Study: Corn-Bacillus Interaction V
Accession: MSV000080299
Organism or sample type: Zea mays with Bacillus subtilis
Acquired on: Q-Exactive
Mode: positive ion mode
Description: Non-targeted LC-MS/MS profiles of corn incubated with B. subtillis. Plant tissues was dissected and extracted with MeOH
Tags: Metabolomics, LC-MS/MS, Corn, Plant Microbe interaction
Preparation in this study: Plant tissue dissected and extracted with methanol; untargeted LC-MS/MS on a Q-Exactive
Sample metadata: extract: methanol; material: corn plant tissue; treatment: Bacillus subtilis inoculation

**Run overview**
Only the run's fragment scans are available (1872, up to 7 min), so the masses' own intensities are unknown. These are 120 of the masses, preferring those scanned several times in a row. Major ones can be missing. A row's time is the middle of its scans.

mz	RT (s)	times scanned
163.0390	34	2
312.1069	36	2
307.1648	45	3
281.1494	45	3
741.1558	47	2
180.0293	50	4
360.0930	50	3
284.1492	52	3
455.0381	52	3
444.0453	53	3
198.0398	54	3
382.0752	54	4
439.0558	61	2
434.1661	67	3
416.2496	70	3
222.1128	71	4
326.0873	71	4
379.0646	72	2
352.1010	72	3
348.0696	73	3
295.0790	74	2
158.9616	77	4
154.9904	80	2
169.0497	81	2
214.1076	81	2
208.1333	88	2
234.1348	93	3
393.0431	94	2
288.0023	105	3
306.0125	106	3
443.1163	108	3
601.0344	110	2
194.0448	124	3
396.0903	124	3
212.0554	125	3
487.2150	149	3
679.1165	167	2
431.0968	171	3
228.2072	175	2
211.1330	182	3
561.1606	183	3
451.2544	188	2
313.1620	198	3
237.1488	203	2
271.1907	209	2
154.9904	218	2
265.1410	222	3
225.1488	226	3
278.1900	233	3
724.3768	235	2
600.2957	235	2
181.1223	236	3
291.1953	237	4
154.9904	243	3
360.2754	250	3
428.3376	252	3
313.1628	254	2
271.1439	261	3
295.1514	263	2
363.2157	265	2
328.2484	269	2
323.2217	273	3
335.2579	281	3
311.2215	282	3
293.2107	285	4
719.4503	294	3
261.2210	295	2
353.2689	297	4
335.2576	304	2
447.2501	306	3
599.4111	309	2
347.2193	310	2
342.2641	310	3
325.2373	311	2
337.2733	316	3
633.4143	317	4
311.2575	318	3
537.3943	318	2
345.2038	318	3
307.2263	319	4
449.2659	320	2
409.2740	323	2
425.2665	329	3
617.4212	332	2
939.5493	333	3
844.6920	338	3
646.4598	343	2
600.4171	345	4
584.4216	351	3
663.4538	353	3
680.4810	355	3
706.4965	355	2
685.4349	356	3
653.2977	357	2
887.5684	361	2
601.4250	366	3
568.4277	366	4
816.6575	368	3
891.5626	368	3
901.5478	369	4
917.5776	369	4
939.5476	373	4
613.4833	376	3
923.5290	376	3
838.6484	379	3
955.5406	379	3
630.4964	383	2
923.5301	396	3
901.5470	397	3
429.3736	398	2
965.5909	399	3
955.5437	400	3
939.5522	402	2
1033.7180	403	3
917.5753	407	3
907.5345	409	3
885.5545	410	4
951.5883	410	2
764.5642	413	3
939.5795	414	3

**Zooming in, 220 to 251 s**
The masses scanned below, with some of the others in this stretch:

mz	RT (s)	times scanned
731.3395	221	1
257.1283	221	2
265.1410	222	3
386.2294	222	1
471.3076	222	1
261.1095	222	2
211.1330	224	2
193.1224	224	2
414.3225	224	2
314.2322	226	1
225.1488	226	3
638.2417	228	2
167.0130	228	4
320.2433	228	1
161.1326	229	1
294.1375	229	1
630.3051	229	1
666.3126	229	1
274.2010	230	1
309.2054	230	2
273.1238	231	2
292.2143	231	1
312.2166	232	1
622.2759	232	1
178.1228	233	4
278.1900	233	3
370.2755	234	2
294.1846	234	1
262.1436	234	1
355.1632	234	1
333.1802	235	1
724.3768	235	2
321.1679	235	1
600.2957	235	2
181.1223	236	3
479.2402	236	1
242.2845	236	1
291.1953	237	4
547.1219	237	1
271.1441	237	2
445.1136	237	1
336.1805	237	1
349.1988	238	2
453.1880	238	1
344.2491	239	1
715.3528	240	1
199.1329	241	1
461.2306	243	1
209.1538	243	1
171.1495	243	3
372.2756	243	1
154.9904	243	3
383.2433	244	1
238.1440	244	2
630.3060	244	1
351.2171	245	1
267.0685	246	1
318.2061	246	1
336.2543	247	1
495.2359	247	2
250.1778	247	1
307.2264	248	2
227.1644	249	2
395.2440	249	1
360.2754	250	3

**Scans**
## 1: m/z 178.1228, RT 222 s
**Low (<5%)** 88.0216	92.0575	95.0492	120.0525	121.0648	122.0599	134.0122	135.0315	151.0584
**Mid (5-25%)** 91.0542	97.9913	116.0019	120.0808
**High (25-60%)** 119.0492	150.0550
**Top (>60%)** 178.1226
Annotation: Composition C11H16NO+; not identified further. (p = 0.96).
Peak formulas, by exact mass: 178.1226 C11H16NO+ precursor; 122.0599 C7H8NO+ loss of C4H8; 121.0648 C8H9O+ loss of C3H7N; 120.0808 C8H10N+ loss of C3H6O; 119.0492 C8H7O+ loss of C3H9N; 95.0492 C6H7O+ loss of C5H9N; 91.0542 C7H7+ loss of C4H9NO

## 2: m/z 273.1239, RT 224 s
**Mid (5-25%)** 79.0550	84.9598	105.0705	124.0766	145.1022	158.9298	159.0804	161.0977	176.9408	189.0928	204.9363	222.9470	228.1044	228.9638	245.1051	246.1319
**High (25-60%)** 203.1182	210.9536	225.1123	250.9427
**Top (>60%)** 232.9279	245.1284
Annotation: Precursor loses CO to 245.1284. By mass alone: 124.0766 C7H10NO+, 105.0705 C8H9+, 79.0550 C6H7+. No confident formula. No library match.

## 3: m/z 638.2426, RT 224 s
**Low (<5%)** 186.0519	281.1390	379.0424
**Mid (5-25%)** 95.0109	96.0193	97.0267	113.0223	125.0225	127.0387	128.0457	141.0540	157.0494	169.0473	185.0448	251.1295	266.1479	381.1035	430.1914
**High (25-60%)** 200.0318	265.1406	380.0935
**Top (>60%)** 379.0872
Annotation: Formula candidates: C25H40N3O16+, score 0.08. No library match.

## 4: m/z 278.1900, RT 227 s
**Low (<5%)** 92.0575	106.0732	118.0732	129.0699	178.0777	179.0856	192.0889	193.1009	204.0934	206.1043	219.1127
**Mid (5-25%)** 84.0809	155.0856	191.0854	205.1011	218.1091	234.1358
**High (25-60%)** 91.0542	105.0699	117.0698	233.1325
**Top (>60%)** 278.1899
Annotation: Amitriptyline, C20H23N, [M+H]+, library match (level 2). SMILES C(C=C1c2ccccc2CCc2ccccc21)CN(C)C Stereochemistry is not determined. Compound class: Dibenzocycloheptenes.
Peak formulas, by exact mass: 278.1899 C20H24N+ precursor; 233.1325 C18H17+ loss of C2H7N; 218.1091 C17H14+•; 205.1011 C16H13+ (piece *C=C1c2ccccc2CCc2ccccc21); 193.1009 C15H13+ loss of C5H11N; 191.0854 C15H11+ loss of C5H13N; 179.0856 C14H11+ loss of C6H13N; 155.0856 C12H11+; 129.0699 C10H9+; 117.0698 C9H9+; 105.0699 C8H9+; 91.0542 C7H7+ benzyl/tropylium; 84.0809 C5H10N+

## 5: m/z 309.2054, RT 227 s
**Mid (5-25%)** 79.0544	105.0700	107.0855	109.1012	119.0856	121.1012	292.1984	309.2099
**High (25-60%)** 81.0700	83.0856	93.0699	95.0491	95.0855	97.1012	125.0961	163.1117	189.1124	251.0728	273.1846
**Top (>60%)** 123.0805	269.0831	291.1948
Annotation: Composition C18H29O4+; not identified further. (p = 0.93).
Peak formulas, by exact mass: 291.1948 C18H27O3+ loss of H2O; 273.1846 C18H25O2+ loss of 2 H2O; 189.1124 C9H17O4+; 163.1117 C11H15O+; 125.0961 C8H13O+; 123.0805 C8H11O+; 121.1012 C9H13+; 119.0856 C9H11+; 109.1012 C8H13+; 107.0855 C8H11+; 105.0700 C8H9+; 97.1012 C7H13+; 95.0855 C7H11+; 95.0491 C6H7O+; 93.0699 C7H9+; 83.0856 C6H11+; 81.0700 C6H9+; 79.0544 C6H7+

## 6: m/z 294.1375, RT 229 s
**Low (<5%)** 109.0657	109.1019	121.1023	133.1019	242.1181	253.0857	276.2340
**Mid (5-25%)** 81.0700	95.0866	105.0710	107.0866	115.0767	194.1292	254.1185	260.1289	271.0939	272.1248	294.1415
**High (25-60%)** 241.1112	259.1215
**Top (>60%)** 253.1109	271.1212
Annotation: Likely metal adduct ion. (p = 0.64)

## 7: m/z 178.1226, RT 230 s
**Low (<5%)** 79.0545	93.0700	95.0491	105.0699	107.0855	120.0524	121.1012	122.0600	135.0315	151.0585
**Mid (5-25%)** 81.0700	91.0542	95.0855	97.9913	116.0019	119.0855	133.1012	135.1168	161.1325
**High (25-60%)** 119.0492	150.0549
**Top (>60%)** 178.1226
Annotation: Composition C11H16NO+; not identified further. (p = 0.99).
Peak formulas, by exact mass: 178.1226 C11H16NO+ precursor; 135.1168 C10H15+ loss of HNCO; 133.1012 C10H13+ loss of CH3NO; 122.0600 C7H8NO+ loss of C4H8; 121.1012 C9H13+ loss of C2H3NO; 119.0855 C9H11+ loss of C2H5NO; 119.0492 C8H7O+ loss of C3H9N; 107.0855 C8H11+ loss of C3H5NO; 105.0699 C8H9+ loss of C3H7NO; 95.0855 C7H11+ loss of C4H5NO; 95.0491 C6H7O+ loss of C5H9N; 93.0700 C7H9+ loss of C4H7NO; 91.0542 C7H7+ loss of C4H9NO; 81.0700 C6H9+ loss of C5H7NO; 79.0545 C6H7+ loss of C5H9NO

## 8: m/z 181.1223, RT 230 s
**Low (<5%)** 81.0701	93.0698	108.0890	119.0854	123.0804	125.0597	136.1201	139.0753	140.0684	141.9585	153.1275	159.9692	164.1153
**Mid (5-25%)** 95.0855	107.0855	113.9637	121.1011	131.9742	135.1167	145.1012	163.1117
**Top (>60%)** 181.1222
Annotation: [M+H]+ of C11H16O2, probably Dihydroactinidiolide, CC1(C)CCCC2(C)OC(=O)C=C12. (p = 0.81). Likely class: Benzofurans.
Ranked candidates for C11H16O2 [M+H]+: Dihydroactinidiolide, CC1(C)CCCC2(C)OC(=O)C=C12 0.81; not listed 0.19
Peak formulas, by exact mass: 181.1222 C11H17O2+ precursor; 163.1117 C11H15O+ loss of H2O; 153.1275 C10H17O+ loss of CO; 145.1012 C11H13+ loss of 2 H2O; 139.0753 C8H11O2+ loss of C3H6; 135.1167 C10H15+ loss of CH2O2; 125.0597 C7H9O2+ loss of C4H8; 123.0804 C8H11O+ loss of C3H6O; 121.1011 C9H13+ loss of C2H4O2; 119.0854 C9H11+ loss of C2H6O2; 107.0855 C8H11+ loss of C3H6O2; 95.0855 C7H11+ loss of C4H6O2; 93.0698 C7H9+ loss of C4H8O2; 81.0701 C6H9+

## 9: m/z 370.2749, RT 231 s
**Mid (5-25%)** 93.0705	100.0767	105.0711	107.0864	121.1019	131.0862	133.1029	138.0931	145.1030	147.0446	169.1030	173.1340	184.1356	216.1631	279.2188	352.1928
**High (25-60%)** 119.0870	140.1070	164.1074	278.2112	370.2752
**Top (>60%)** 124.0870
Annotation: By mass alone: 164.1074 C10H14NO+, 131.0862 C10H11+, 121.1019 C9H13+, 107.0864 C8H11+, 93.0705 C7H9+. No confident formula. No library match.

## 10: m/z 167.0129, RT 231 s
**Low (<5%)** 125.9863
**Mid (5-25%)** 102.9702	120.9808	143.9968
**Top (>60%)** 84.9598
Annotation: Likely inorganic or metal-containing ion. (p = 0.80)

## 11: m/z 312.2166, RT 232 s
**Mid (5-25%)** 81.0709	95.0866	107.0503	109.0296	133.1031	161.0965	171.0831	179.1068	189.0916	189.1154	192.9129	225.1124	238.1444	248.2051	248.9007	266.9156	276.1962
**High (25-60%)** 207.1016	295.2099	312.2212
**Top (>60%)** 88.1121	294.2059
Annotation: Ion C17H30NO4+, likely [M+H]+ of C17H29NO4; structure open. (p = 0.77).
Peak formulas, by exact mass: 294.2059 C17H28NO3+ loss of H2O; 276.1962 C17H26NO2+ loss of 2 H2O; 238.1444 C13H20NO3+ loss of C4H10O; 225.1124 C12H17O4+ loss of C5H13N; 179.1068 C11H15O2+; 161.0965 C11H13O+; 88.1121 C5H14N+

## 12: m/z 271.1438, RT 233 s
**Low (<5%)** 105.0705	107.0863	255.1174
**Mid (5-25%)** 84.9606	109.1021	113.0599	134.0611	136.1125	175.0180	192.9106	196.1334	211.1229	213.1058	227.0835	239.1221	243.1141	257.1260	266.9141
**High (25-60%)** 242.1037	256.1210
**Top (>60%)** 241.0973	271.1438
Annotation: Ion C16H19N2O2+, likely [M+H]+ of C16H18N2O2; structure open. (p = 0.90).
Peak formulas, by exact mass: 271.1438 C16H19N2O2+ precursor; 256.1210 C15H16N2O2+•; 243.1141 C14H15N2O2+ loss of C2H4; 241.0973 C14H13N2O2+ loss of C2H6; 211.1229 C14H15N2+ loss of C2H4O2; 136.1125 C9H14N+; 134.0611 C8H8NO+; 113.0599 C6H9O2+; 109.1021 C8H13+; 105.0705 C8H9+

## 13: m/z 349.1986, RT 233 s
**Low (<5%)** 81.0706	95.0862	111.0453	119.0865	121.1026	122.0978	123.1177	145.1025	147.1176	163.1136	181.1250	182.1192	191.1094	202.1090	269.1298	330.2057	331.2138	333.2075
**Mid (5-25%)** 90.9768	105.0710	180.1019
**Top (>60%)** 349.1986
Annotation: Best ion formula, uncertain: C18H30NaO5+. Another ion of the same compound would help confirm this.

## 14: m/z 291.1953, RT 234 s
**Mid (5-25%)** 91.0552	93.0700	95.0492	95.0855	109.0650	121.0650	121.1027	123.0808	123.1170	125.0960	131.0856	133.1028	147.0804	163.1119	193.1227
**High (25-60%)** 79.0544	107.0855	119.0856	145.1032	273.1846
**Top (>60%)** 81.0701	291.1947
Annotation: Level 3: related to the [M+H]+ ion of 8-[3-oxo-2-[(E)-pent-2-enyl]cyclopenten-1-yl]octanoic acid, CCC=CCC1=C(CCCCCCCC(=O)O)CCC1=O, with -H2 (-2.0157 Da). Likely C18H26O3, observed as [M+H]+. The link is tentative.
Peak formulas, by exact mass: 291.1947 C18H27O3+ precursor; 273.1846 C18H25O2+ loss of H2O; 163.1119 C11H15O+; 147.0804 C10H11O+; 131.0856 C10H11+; 123.0808 C8H11O+; 121.0650 C8H9O+; 119.0856 C9H11+; 109.0650 C7H9O+; 107.0855 C8H11+; 95.0855 C7H11+; 95.0492 C6H7O+; 93.0700 C7H9+; 91.0552 C7H7+; 81.0701 C6H9+; 79.0544 C6H7+

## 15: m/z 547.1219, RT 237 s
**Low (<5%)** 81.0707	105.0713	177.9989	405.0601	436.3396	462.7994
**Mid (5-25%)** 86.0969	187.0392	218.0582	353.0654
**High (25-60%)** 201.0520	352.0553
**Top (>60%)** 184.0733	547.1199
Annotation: By mass alone: 86.0969 C5H12N+, 81.0707 C6H9+. No confident formula. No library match.

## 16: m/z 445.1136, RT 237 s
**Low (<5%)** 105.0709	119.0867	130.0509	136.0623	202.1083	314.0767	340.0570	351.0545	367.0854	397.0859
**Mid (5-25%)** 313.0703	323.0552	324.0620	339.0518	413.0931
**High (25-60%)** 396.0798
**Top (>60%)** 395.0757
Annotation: Best ion formula, uncertain: C22H21O10+. (p = 0.68).
Peak formulas, by exact mass: 395.0757 C21H15O8+; 339.0518 C18H11O7+; 323.0552 C18H11O6+; 313.0703 C17H13O6+

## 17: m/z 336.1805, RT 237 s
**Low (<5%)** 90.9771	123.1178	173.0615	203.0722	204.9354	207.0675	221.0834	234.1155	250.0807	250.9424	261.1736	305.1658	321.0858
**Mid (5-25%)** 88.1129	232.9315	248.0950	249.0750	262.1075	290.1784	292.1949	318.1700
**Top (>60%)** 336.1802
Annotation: Ion C18H26NO5+, likely [M+H]+ of C18H25NO5; structure open. (p = 0.80).
Peak formulas, by exact mass: 336.1802 C18H26NO5+ precursor; 318.1700 C18H24NO4+ loss of H2O; 262.1075 C14H16NO4+ loss of C4H10O; 261.1736 C16H23NO2+•; 249.0750 C13H13O5+ loss of C5H13N; 221.0834 C15H11NO+•; 203.0722 C15H9N+•; 123.1178 C9H15+; 88.1129 C5H14N+

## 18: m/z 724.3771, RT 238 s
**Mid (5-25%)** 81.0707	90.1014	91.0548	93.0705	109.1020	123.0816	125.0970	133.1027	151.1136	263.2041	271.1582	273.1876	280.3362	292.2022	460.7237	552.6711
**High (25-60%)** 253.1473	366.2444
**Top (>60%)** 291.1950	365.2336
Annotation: Best ion formula, uncertain: C33H58NO16+. Another ion of the same compound would help confirm this. (p = 0.71).
Peak formulas, by exact mass: 366.2444 C24H32NO2+; 365.2336 C21H33O5+; 292.2022 C18H28O3+•; 291.1950 C18H27O3+; 253.1473 C17H19NO+•; 125.0970 C8H13O+; 109.1020 C8H13+; 93.0705 C7H9+; 91.0548 C7H7+; 81.0707 C6H9+

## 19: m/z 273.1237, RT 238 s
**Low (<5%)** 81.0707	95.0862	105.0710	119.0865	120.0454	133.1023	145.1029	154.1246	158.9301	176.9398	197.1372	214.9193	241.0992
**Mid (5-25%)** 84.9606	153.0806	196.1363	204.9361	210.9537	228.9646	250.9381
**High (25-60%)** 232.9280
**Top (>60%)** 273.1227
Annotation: By mass alone: 95.0862 C7H11+, 81.0707 C6H9+. No confident formula. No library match.

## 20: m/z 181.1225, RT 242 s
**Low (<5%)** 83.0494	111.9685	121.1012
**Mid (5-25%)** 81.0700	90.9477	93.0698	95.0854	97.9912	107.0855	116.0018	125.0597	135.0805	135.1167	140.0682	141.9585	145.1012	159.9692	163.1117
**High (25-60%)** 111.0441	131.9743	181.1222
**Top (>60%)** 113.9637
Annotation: Ion C11H17O2+, likely [M+H]+ of C11H16O2; structure open. Much of the strong signal is not assigned to this ion.

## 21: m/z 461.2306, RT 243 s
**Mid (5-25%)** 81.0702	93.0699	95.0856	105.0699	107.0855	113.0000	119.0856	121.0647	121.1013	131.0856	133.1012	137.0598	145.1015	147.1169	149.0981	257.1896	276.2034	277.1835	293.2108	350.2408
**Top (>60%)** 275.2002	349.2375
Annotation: By mass alone: 147.1169 C11H15+, 145.1015 C11H13+, 133.1012 C10H13+, 131.0856 C10H11+, 121.1013 C9H13+, 119.0856 C9H11+, 107.0855 C8H11+, 105.0699 C8H9+, 95.0856 C7H11+, 93.0699 C7H9+, 81.0702 C6H9+. No confident formula. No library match.

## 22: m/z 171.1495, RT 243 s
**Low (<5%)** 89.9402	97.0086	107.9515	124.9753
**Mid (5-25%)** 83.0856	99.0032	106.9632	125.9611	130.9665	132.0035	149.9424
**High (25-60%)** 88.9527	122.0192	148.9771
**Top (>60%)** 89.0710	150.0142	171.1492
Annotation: Best ion formula, uncertain: C9H19N2O+. Possibly formed in the source. Much of the strong signal is not assigned to this ion.

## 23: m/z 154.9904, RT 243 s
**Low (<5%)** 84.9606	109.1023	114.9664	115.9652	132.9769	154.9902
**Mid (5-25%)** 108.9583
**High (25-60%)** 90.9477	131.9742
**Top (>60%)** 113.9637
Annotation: Likely inorganic or metal-containing ion. (p = 0.80)

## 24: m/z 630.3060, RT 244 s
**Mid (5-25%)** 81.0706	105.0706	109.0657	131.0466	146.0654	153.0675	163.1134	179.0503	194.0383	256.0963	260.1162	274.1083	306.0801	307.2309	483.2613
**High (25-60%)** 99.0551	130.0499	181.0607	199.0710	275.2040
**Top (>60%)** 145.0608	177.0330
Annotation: Best ion formula, uncertain: C29H48N3O10S+. (p = 0.63).
Peak formulas, by exact mass: 307.2309 C16H35O3S+; 306.0801 C15H16NO4S+; 275.2040 C15H31O2S+; 199.0710 C8H11N2O4+; 194.0383 C8H8N3OS+; 181.0607 C8H9N2O3+; 145.0608 C5H9N2O3+; 130.0499 C5H8NO3+; 109.0657 C7H9O+; 105.0706 C8H9+; 99.0551 C4H7N2O+; 81.0706 C6H9+

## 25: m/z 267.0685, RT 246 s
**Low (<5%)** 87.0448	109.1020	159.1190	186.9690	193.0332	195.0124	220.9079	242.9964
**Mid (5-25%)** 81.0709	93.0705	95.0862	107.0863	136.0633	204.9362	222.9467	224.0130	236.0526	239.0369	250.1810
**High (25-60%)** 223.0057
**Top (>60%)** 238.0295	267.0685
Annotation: Precursor loses C2H4 to 239.0369. Formula candidates: C13H15O4S+, score 0.58. The first would be C13H14O4S as [M+H]+. Assuming C13H15O4S+: fragments: 239.0369 C11H11O4S+, 223.0057 C10H7O4S+, 107.0863 C8H11+, 95.0862 C7H11+, 93.0705 C7H9+, 87.0448 C4H7O2+, 81.0709 C6H9+. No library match.

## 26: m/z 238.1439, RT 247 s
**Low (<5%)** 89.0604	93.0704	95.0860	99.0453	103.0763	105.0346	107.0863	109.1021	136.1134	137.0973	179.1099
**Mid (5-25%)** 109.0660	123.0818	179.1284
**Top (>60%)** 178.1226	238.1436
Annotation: Composition C13H20NO3+; not identified further. This scan alone may not settle the call. (p = 0.97).
Peak formulas, by exact mass: 238.1436 C13H20NO3+ precursor; 178.1226 C11H16NO+ loss of C2H4O2; 103.0763 C5H11O2+

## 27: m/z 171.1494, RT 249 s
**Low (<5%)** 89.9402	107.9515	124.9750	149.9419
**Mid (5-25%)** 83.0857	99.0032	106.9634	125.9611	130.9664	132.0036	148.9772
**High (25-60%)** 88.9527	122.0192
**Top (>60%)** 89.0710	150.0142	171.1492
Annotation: Best ion formula, uncertain: C9H19N2O+. Possibly formed in the source. Much of the strong signal is not assigned to this ion.

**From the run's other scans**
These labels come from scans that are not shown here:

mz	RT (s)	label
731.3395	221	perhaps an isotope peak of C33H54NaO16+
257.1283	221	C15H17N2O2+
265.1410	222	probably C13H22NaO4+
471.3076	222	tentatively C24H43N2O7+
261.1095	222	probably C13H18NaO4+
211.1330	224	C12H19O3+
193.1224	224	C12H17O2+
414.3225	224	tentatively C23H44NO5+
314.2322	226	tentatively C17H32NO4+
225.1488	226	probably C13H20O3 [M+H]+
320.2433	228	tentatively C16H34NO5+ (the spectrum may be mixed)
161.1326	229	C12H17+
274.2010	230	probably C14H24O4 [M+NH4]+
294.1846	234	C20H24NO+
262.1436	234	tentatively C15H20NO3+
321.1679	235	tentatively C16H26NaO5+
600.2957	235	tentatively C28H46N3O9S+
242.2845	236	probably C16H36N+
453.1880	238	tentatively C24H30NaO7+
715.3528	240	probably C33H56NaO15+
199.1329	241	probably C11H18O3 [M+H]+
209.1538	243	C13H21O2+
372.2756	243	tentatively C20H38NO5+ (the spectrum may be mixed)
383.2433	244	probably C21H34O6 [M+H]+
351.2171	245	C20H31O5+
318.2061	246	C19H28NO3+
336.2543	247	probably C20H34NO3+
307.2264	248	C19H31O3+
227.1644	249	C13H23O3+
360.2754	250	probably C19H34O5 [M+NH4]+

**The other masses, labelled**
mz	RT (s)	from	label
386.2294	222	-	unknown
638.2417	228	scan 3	unknown
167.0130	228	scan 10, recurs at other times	probably an inorganic or metal-containing ion (perhaps background, or a peak's tail)
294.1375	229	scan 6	probably a metal adduct ion
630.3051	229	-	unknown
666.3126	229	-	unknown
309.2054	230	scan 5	C18H29O4+
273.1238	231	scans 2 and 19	unknown
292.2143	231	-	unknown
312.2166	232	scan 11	probably C17H29NO4 [M+H]+
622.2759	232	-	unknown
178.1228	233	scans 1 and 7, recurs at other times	C11H16NO+ (perhaps background, or a peak's tail)
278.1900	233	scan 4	putatively Amitriptyline, C20H23N [M+H]+
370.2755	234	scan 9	unknown
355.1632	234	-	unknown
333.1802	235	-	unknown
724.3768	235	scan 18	tentatively C33H58NO16+
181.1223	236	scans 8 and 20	likely Dihydroactinidiolide, C11H16O2 [M+H]+
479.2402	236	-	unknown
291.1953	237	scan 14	probably C18H26O3 [M+H]+
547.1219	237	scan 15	unknown
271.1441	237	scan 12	probably C16H18N2O2 [M+H]+
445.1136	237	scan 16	tentatively C22H21O10+
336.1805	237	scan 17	probably C18H25NO5 [M+H]+
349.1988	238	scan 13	tentatively C18H30NaO5+
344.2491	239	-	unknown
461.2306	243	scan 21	unknown
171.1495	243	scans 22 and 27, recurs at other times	tentatively C9H19N2O+ (the spectrum may be mixed) (perhaps background, or a peak's tail)
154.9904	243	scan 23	probably an inorganic or metal-containing ion
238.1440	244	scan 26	probably C13H20NO3+
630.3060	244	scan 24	tentatively C29H48N3O10S+
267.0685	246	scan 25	unknown
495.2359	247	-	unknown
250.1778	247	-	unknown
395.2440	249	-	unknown